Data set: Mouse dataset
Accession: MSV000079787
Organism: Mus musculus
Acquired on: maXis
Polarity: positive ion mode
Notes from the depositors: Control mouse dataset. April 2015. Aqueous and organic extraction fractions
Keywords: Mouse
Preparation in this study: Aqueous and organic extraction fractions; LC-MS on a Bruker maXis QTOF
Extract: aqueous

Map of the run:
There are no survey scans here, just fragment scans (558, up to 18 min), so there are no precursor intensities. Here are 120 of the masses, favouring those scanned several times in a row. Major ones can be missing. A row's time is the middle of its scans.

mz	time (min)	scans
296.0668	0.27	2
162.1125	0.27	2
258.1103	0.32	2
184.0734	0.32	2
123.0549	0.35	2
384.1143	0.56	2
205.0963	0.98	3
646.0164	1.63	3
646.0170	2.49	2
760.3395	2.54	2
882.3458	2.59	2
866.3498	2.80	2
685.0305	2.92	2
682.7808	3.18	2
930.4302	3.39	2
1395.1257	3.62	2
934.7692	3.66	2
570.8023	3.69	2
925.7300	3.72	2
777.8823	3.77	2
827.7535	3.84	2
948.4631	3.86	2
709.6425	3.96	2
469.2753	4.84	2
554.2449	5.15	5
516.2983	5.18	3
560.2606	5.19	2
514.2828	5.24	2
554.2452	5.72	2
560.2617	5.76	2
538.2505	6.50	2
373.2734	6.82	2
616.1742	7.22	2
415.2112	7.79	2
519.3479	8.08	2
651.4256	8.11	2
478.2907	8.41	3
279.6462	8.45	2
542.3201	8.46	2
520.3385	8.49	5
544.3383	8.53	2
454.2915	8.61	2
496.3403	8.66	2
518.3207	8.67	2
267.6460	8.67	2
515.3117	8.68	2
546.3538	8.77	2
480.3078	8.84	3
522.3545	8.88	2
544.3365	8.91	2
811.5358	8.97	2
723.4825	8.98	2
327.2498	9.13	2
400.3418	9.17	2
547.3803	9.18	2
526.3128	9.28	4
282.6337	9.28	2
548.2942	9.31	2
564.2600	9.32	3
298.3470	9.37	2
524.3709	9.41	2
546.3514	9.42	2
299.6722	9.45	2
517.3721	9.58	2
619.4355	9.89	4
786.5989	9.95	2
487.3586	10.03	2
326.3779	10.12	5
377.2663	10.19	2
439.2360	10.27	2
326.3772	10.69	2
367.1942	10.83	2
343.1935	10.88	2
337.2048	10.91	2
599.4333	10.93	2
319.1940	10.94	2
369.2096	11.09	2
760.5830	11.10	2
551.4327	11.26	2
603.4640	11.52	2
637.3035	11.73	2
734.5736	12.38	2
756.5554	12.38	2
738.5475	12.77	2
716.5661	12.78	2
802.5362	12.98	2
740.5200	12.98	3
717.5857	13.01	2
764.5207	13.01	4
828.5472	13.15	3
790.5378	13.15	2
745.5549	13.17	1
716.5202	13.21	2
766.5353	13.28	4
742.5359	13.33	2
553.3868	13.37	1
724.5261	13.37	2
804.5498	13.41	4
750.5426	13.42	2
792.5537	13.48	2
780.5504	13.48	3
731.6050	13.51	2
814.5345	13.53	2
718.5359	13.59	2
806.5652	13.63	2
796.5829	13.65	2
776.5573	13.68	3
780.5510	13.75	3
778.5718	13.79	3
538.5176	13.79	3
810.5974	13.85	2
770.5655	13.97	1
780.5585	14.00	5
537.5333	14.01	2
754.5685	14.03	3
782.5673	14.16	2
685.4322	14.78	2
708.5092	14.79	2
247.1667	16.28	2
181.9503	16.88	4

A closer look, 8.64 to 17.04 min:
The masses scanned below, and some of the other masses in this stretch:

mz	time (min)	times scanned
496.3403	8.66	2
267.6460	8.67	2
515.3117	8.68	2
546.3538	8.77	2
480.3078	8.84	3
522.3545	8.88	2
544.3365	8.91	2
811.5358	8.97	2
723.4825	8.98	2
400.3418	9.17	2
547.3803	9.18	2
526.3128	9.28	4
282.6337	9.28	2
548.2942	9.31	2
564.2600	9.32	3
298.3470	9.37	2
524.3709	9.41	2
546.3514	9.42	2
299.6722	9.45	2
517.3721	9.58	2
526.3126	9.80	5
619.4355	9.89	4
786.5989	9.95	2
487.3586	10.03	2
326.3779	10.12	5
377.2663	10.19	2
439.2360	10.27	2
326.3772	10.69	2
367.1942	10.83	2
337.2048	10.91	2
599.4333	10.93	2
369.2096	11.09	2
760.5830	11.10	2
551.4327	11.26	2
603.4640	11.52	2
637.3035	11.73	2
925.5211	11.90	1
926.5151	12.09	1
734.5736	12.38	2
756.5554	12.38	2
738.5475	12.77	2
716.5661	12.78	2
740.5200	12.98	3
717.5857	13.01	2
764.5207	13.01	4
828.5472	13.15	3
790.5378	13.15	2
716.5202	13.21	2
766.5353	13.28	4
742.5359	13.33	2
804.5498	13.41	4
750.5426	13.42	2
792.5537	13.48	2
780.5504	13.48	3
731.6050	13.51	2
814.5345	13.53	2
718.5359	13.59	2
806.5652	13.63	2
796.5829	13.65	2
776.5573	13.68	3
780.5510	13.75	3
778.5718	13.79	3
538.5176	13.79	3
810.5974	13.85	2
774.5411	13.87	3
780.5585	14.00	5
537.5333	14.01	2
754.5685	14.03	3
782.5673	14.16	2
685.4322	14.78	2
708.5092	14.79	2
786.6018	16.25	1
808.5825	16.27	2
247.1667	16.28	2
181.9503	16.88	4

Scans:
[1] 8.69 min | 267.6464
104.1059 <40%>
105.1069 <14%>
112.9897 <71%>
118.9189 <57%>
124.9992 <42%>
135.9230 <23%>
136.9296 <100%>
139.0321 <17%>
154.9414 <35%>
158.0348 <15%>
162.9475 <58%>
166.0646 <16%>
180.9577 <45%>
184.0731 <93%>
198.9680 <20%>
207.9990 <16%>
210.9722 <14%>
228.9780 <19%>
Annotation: Likely inorganic or metal-containing ion. A better scan would help confirm this.

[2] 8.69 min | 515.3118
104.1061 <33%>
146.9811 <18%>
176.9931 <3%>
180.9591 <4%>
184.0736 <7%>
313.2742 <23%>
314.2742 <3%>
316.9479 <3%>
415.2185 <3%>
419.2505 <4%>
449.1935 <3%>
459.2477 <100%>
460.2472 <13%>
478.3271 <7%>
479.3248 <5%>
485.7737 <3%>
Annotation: Neutral losses: C4H8 to 459.2477. Small ions: 104.1061 C5H14NO+.

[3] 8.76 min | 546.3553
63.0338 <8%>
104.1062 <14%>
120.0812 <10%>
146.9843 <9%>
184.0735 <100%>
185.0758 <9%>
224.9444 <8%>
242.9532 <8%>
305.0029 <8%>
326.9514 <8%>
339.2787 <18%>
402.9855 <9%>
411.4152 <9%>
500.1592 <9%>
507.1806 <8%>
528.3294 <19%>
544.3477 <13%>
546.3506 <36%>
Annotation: Tentatively the lipid LPC 20:3 (C28H52NO7P, [M+H]+).

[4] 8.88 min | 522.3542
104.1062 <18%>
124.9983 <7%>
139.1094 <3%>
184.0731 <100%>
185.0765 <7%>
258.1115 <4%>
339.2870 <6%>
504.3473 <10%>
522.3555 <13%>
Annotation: Assigned ions: 124.9983 C2H6O4P+, 104.1062 C5H14NO+. Lipid: LPC 18:1 (C26H52NO7P, [M+H]+).

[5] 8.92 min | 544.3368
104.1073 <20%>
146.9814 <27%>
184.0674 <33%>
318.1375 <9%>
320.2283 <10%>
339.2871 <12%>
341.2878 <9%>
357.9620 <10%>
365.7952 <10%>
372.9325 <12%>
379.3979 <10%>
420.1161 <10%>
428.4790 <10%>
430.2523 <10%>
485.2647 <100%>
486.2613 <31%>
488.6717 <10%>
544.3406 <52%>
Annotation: Comes out with scan 4, and together they fit one molecule, C26H52NO7P, as [M+H]+ there and [M+Na]+ here. From this scan alone: Neutral losses: C3H9N to 485.2647. Small ions: 104.1073 C5H14NO+.

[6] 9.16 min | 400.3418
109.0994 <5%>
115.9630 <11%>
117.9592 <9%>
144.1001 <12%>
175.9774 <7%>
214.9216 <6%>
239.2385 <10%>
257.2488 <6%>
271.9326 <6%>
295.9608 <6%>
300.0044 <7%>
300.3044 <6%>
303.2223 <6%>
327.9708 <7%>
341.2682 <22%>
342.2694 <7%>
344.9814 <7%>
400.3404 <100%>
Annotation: Neutral losses: C3H9N to 341.2682. Fragment formulas: 341.2682 C20H37O4+, 144.1001 C7H14NO2+, 109.0994 C8H13+. Composition C23H46NO4+; not identified further.

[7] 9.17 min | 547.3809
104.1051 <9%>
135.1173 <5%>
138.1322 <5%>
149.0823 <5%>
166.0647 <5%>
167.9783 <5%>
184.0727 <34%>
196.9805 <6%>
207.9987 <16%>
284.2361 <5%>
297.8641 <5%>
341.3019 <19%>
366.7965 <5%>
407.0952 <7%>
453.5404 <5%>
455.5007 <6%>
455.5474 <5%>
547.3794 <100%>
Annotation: Small ions: 135.1173 C10H15+.

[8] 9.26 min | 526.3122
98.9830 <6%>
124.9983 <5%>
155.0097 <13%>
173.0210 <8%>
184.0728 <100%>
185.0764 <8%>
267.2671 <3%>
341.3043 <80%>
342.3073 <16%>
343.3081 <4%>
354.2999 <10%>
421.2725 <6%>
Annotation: Tentatively the lipid LPS 18:0 (C24H48NO9P, [M+H]+).

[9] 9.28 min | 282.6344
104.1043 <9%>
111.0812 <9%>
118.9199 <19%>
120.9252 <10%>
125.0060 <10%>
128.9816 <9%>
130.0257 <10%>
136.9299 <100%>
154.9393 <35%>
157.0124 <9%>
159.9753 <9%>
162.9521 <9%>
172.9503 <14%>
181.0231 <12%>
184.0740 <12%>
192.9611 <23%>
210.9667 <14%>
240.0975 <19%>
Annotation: Likely inorganic or metal-containing ion. A better scan would help confirm this.

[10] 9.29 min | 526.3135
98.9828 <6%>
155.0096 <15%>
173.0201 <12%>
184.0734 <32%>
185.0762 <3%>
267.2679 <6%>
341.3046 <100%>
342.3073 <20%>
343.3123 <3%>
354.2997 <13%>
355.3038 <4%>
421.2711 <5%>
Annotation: Assigned ions: 354.2997 C21H40NO3+, 341.3046 C21H41O3+, 173.0201 C3H10O6P+, 155.0096 C3H8O5P+. Tentatively the lipid LPS 18:0 (C24H48NO9P, [M+H]+).

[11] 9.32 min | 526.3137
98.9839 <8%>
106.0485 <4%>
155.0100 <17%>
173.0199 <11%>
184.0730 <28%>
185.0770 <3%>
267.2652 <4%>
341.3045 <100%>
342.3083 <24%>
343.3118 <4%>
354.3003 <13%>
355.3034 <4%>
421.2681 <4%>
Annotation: Assigned ions: 354.3003 C21H40NO3+, 341.3045 C21H41O3+, 267.2652 C18H35O+, 173.0199 C3H10O6P+, 155.0100 C3H8O5P+, 98.9839 H4O4P+. Tentatively the lipid LPS 18:0 (C24H48NO9P, [M+H]+).

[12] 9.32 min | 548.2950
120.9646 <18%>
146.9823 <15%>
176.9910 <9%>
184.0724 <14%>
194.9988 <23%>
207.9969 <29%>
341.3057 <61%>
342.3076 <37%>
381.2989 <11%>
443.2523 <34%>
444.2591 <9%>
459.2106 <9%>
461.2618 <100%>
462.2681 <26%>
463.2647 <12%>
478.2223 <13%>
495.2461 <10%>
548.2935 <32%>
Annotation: Comes out with scan 8, and together they fit one molecule, C24H48NO9P, as [M+H]+ there and [M+Na]+ here. Fragment formulas: 459.2106 C20H37NaO8P+, 381.2989 C23H41O4+, 341.3057 C21H41O3+, 207.9969 C3H8NNaO6P+, 176.9910 C3H7NaO5P+. Tentatively the lipid LPS 18:0 (C24H48NO9P, [M+Na]+).

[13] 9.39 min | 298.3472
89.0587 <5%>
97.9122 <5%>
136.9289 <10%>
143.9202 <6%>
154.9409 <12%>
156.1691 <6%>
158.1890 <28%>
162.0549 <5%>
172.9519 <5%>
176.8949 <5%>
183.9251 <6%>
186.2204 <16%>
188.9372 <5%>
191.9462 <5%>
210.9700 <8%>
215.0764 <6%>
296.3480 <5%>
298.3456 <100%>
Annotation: Peaks explained: 186.2204 C12H28N+, 158.1890 C10H24N+. Ion formula probably C20H44N+.

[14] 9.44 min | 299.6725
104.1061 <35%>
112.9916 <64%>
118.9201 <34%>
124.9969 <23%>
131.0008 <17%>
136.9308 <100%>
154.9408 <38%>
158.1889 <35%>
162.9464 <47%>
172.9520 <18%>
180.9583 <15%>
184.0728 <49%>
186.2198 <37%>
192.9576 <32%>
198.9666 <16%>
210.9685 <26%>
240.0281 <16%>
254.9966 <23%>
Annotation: Likely inorganic or metal-containing ion.

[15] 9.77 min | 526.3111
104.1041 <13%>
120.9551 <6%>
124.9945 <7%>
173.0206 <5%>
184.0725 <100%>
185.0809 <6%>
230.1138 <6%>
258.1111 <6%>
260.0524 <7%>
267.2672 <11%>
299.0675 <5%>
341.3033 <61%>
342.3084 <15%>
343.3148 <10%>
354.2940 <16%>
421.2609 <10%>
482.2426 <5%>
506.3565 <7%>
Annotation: Fragments: 341.3033 C21H41O3+, 267.2672 C18H35O+, 258.1111 C15H16NO3+, 230.1138 C7H21NO5P+, 185.0809 C9H13O4+, 173.0206 C3H10O6P+. Tentatively the lipid LPS 18:0 (C24H48NO9P, [M+H]+).

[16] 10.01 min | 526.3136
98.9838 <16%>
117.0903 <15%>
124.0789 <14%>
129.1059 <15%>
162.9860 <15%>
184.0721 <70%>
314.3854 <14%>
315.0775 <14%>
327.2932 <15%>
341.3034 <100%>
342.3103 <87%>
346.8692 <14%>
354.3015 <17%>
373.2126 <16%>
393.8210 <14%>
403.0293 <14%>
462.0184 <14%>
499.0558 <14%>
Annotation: Assigned product ions: 341.3034 C21H41O3+, 117.0903 C6H13O2+, 98.9838 H4O4P+. Likely the lipid LPS 18:0 (C24H48NO9P, [M+H]+).

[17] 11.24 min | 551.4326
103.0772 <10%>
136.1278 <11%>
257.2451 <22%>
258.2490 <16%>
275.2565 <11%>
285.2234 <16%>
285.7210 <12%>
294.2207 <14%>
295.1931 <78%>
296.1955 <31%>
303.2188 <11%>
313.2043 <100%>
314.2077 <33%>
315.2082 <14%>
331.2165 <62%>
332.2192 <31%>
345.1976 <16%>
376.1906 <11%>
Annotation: No confident match or formula.

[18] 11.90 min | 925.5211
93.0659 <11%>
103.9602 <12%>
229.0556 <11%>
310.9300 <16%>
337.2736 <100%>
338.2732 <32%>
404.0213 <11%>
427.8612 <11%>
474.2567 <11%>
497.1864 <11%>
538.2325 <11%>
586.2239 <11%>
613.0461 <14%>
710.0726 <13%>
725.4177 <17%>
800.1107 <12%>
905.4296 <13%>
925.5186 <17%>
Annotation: Assigned product ions: 337.2736 C21H37O3+, 229.0556 C6H13O9+. Tentatively CCCCCC=CCC=CCCCCCCCC(=O)OCC(O)COP(=O)(O)OCC(O)COP(=O)(O)OCC(O)COC(=O)CCCCCCCC=CCC=CCCCCC or a related isomer (C45H82O15P2, [M+H]+).

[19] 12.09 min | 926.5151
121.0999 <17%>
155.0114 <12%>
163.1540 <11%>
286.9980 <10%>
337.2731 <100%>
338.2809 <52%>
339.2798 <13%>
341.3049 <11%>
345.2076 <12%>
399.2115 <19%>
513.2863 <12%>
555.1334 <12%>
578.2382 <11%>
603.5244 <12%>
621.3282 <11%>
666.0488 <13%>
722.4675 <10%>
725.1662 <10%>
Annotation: Tentatively CCCCCC=CCC=CCCCCCCCC(=O)OCC(O)COP(=O)(O)OCC(O)COP(=O)(O)OCC(O)COC(=O)CCCCCCCC=CCC=CCCCCC or a related isomer (C45H82O15P2, [M+H]+). What was isolated is the M+1 isotope of that ion.

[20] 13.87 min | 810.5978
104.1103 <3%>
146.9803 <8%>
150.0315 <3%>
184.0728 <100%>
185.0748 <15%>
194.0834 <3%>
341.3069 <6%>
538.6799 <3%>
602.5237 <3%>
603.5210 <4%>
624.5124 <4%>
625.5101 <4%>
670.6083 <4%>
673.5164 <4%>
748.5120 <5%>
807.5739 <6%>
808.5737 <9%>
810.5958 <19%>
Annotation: Likely formula C46H84NO8P ([M+H]+, ion C46H85NO8P+).

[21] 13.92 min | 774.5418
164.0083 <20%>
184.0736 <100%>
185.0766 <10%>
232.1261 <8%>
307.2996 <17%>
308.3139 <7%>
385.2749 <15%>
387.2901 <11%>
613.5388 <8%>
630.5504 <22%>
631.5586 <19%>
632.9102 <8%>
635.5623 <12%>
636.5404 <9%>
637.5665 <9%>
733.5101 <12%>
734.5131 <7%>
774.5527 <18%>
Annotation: Ion formula probably C43H78NNaO7P+. Another ion of the same compound would help confirm this.

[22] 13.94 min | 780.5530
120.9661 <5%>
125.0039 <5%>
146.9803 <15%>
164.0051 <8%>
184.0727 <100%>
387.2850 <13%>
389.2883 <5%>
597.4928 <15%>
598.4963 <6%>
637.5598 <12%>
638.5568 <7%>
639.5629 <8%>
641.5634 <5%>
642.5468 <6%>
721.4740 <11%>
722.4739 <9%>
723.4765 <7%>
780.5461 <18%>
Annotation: Neutral losses: C3H9N to 721.4740. Peaks explained: 722.4739 C40H69NO8P+, 721.4740 C41H70O8P+, 387.2850 C25H39O3+. Likely formula C44H78NO8P ([M+H]+, ion C44H79NO8P+). Class: Glycerophospholipids.

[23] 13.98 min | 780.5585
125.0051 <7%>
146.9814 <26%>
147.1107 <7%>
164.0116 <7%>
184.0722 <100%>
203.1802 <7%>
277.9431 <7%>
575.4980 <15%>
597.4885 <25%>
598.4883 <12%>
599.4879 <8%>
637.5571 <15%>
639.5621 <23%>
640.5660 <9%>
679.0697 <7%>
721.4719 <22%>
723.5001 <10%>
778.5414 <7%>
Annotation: Likely formula C44H78NO8P ([M+H]+, ion C44H79NO8P+). A better scan would help confirm this.

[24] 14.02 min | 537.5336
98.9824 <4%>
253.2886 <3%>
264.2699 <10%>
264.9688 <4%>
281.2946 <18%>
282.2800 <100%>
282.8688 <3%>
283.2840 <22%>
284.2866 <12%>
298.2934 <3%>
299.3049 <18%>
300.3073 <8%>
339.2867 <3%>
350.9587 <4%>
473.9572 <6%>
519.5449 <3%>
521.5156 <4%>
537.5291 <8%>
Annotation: Ion formula probably C34H69N2O2+. A better scan would help confirm this.

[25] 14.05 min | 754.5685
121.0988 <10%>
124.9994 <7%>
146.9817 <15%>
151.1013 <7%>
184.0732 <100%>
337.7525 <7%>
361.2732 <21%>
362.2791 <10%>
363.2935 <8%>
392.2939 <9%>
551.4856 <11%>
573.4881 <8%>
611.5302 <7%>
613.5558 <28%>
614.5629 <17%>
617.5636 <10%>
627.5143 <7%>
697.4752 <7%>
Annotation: Neutral losses: C8H13NO5 to 551.4856. Ion formula probably C43H81NO7P+. A better scan would help confirm this.

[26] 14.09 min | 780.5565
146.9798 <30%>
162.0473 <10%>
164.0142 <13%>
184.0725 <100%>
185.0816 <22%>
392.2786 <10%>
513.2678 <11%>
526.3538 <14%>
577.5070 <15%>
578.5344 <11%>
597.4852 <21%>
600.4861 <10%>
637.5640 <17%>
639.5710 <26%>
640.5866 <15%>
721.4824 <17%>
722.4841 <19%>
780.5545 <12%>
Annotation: Neutral losses: C3H9N to 721.4824. Peaks explained: 721.4824 C41H70O8P+, 639.5710 C43H75O3+, 392.2786 C23H38NO4+. Tentatively the lipid PC 36:5 (C44H78NO8P, [M+H]+).

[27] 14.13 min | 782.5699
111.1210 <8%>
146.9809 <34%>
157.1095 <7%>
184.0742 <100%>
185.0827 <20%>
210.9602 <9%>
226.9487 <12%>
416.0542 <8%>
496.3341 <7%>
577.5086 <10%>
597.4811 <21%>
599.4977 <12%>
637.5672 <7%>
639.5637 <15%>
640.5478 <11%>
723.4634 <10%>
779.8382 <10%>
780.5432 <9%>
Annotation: Assigned ions: 637.5672 C40H78O3P+, 599.4977 C39H67O4+, 496.3341 C24H51NO7P+. Likely the lipid PC 36:4 (C44H80NO8P, [M+H]+).

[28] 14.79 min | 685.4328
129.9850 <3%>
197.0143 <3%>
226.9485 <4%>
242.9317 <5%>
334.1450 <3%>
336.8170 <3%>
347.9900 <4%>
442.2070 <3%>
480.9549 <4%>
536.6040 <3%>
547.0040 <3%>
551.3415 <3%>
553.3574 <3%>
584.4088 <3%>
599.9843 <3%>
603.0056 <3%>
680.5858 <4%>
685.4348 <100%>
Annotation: Composition C42H63NaO4P+; not identified further. Another ion of the same compound would help confirm this.

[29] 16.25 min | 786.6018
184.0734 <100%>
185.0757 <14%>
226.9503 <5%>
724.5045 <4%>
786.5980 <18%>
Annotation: PC 36:2, C44H84NO8P, [M+H]+; phosphatidylcholine by its class-specific fragments.

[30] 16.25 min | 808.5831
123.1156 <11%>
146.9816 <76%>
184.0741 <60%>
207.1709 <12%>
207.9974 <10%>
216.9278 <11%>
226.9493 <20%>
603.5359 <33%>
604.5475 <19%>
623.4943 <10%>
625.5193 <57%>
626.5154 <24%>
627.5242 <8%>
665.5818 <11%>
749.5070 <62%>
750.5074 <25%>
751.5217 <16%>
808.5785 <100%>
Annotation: Appears at about the same time as scan 29, and together they fit one molecule, C44H84NO8P, as [M+H]+ there and [M+Na]+ here. Neutral losses: C3H9N to 749.5070. Peaks explained: 751.5217 C41H77NaO8P+, 749.5070 C41H75NaO8P+, 625.5193 C41H69O4+, 146.9816 C2H5NaO4P+. Tentatively the lipid PC 36:2 (C44H84NO8P, [M+Na]+).

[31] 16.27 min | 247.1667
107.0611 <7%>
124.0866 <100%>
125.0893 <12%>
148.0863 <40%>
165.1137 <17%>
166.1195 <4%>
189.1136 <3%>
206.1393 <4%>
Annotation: Fragments: 165.1137 C8H13N4+, 148.0863 C8H10N3+, 124.0866 C6H10N3+, 107.0611 C6H7N2+. Ion formula probably C12H19N6+.

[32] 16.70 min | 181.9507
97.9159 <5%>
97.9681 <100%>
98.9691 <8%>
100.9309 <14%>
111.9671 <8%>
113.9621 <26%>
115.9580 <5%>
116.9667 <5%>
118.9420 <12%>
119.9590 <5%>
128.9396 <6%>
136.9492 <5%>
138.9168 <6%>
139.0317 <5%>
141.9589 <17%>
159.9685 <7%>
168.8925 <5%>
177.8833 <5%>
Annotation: Likely inorganic or metal-containing ion.

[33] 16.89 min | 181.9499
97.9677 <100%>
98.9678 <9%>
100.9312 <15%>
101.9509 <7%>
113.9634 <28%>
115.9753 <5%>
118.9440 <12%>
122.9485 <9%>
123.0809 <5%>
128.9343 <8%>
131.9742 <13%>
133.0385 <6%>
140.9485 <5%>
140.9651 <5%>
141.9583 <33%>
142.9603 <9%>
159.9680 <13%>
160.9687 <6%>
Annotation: Likely inorganic or metal-containing ion.

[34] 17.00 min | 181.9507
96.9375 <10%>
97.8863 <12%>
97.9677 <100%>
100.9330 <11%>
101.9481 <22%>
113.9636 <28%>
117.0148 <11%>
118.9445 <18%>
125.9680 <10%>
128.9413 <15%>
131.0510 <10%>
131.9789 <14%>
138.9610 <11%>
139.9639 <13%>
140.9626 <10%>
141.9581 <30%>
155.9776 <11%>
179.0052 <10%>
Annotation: Likely inorganic or metal-containing ion. A better scan would help confirm this.

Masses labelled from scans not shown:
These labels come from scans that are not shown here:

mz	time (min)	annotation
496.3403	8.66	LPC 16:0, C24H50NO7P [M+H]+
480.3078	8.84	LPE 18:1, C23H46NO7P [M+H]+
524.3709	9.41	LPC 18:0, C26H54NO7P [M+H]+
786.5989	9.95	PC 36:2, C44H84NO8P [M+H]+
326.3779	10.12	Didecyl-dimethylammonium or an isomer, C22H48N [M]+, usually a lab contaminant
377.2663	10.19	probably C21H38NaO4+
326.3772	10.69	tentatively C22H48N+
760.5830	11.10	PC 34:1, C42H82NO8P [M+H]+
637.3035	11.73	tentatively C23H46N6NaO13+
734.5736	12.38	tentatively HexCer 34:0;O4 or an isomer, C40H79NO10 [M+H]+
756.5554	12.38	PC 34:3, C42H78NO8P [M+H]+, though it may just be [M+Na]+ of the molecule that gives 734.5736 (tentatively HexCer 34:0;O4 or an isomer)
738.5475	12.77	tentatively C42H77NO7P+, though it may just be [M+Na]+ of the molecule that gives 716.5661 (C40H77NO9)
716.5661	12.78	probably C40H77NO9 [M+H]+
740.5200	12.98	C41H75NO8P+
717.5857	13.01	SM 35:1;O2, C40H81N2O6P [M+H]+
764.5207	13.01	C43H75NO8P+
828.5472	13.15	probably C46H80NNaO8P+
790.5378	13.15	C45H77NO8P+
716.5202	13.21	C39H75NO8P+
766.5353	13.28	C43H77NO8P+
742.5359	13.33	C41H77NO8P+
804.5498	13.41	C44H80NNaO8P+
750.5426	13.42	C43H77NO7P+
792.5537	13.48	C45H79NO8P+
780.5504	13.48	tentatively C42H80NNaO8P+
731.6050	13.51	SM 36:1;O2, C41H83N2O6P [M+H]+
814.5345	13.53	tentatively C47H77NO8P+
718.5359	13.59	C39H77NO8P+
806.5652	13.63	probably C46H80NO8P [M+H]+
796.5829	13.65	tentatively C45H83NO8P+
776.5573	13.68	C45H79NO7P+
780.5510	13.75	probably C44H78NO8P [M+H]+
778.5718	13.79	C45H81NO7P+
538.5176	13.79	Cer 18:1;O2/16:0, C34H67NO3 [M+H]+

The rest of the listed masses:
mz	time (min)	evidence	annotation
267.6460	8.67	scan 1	probably an inorganic or metal-containing ion
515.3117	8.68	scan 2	unlabelled
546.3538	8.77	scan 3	tentatively LPC 20:3, C28H52NO7P [M+H]+
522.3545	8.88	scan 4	LPC 18:1, C26H52NO7P [M+H]+
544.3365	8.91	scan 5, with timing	probably [M+Na]+ of the molecule that gives 522.3545 (LPC 18:1)
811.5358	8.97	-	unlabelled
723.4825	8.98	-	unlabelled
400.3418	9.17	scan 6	probably C23H46NO4+
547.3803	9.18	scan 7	unlabelled
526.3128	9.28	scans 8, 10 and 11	tentatively LPS 18:0, C24H48NO9P [M+H]+
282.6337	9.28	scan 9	probably an inorganic or metal-containing ion
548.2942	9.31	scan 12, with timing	probably [M+Na]+ of the molecule that gives 526.3128 (tentatively LPS 18:0)
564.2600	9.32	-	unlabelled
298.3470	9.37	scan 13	tentatively C20H44N+
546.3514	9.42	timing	probably [M+Na]+ of the molecule that gives 524.3709 (LPC 18:0)
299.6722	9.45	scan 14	probably an inorganic or metal-containing ion
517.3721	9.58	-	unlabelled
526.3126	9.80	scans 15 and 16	likely LPS 18:0, C24H48NO9P [M+H]+
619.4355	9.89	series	probably a PEG-type polymer or detergent, in a series 44.026 Da apart in neutral mass
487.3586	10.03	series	probably a PEG-type polymer or detergent, in a series 44.026 Da apart in neutral mass
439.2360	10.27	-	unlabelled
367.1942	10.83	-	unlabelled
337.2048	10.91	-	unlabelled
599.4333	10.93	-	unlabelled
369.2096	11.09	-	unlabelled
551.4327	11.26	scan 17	unlabelled
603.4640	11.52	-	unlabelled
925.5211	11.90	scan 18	tentatively CCCCCC=CCC=CCCCCCCCC(=O)OCC(O)COP(=O)(O)OCC(O)COP(=O)(O)OCC(O)COC(=O)CCCCCCCC=CCC=CCCCCC or an isomer, C45H82O15P2 [M+H]+
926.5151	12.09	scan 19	perhaps an isotope peak of C45H83O15P2+
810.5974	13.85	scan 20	probably C46H84NO8P [M+H]+
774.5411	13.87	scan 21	tentatively C43H78NNaO7P+
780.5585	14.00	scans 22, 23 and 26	tentatively PC 36:5, C44H78NO8P [M+H]+
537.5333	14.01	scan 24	tentatively C34H69N2O2+
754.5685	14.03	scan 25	tentatively C43H81NO7P+
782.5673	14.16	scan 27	likely PC 36:4, C44H80NO8P [M+H]+
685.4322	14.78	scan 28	probably C42H63NaO4P+
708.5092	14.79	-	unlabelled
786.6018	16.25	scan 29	PC 36:2, C44H84NO8P [M+H]+
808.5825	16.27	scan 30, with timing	probably [M+Na]+ of the molecule that gives 786.6018 (PC 36:2)
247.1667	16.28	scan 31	tentatively C12H19N6+
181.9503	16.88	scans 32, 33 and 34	probably an inorganic or metal-containing ion

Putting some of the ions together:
- At 8.88 min, 2 masses probably come from one molecule, LPC 18:1 (C26H52NO7P): 522.3545 [M+H]+ and 544.3365 [M+Na]+.
- At 9.28 min, 2 masses probably come from one molecule, tentatively LPS 18:0 (C24H48NO9P): 526.3128 [M+H]+ and 548.2942 [M+Na]+.
- At 9.41 min, 2 masses probably come from one molecule, LPC 18:0 (C26H54NO7P): 524.3709 [M+H]+ and 546.3514 [M+Na]+.
- At 16.25 min, 2 masses probably come from one molecule, PC 36:2 (C44H84NO8P): 786.6018 [M+H]+ and 808.5825 [M+Na]+.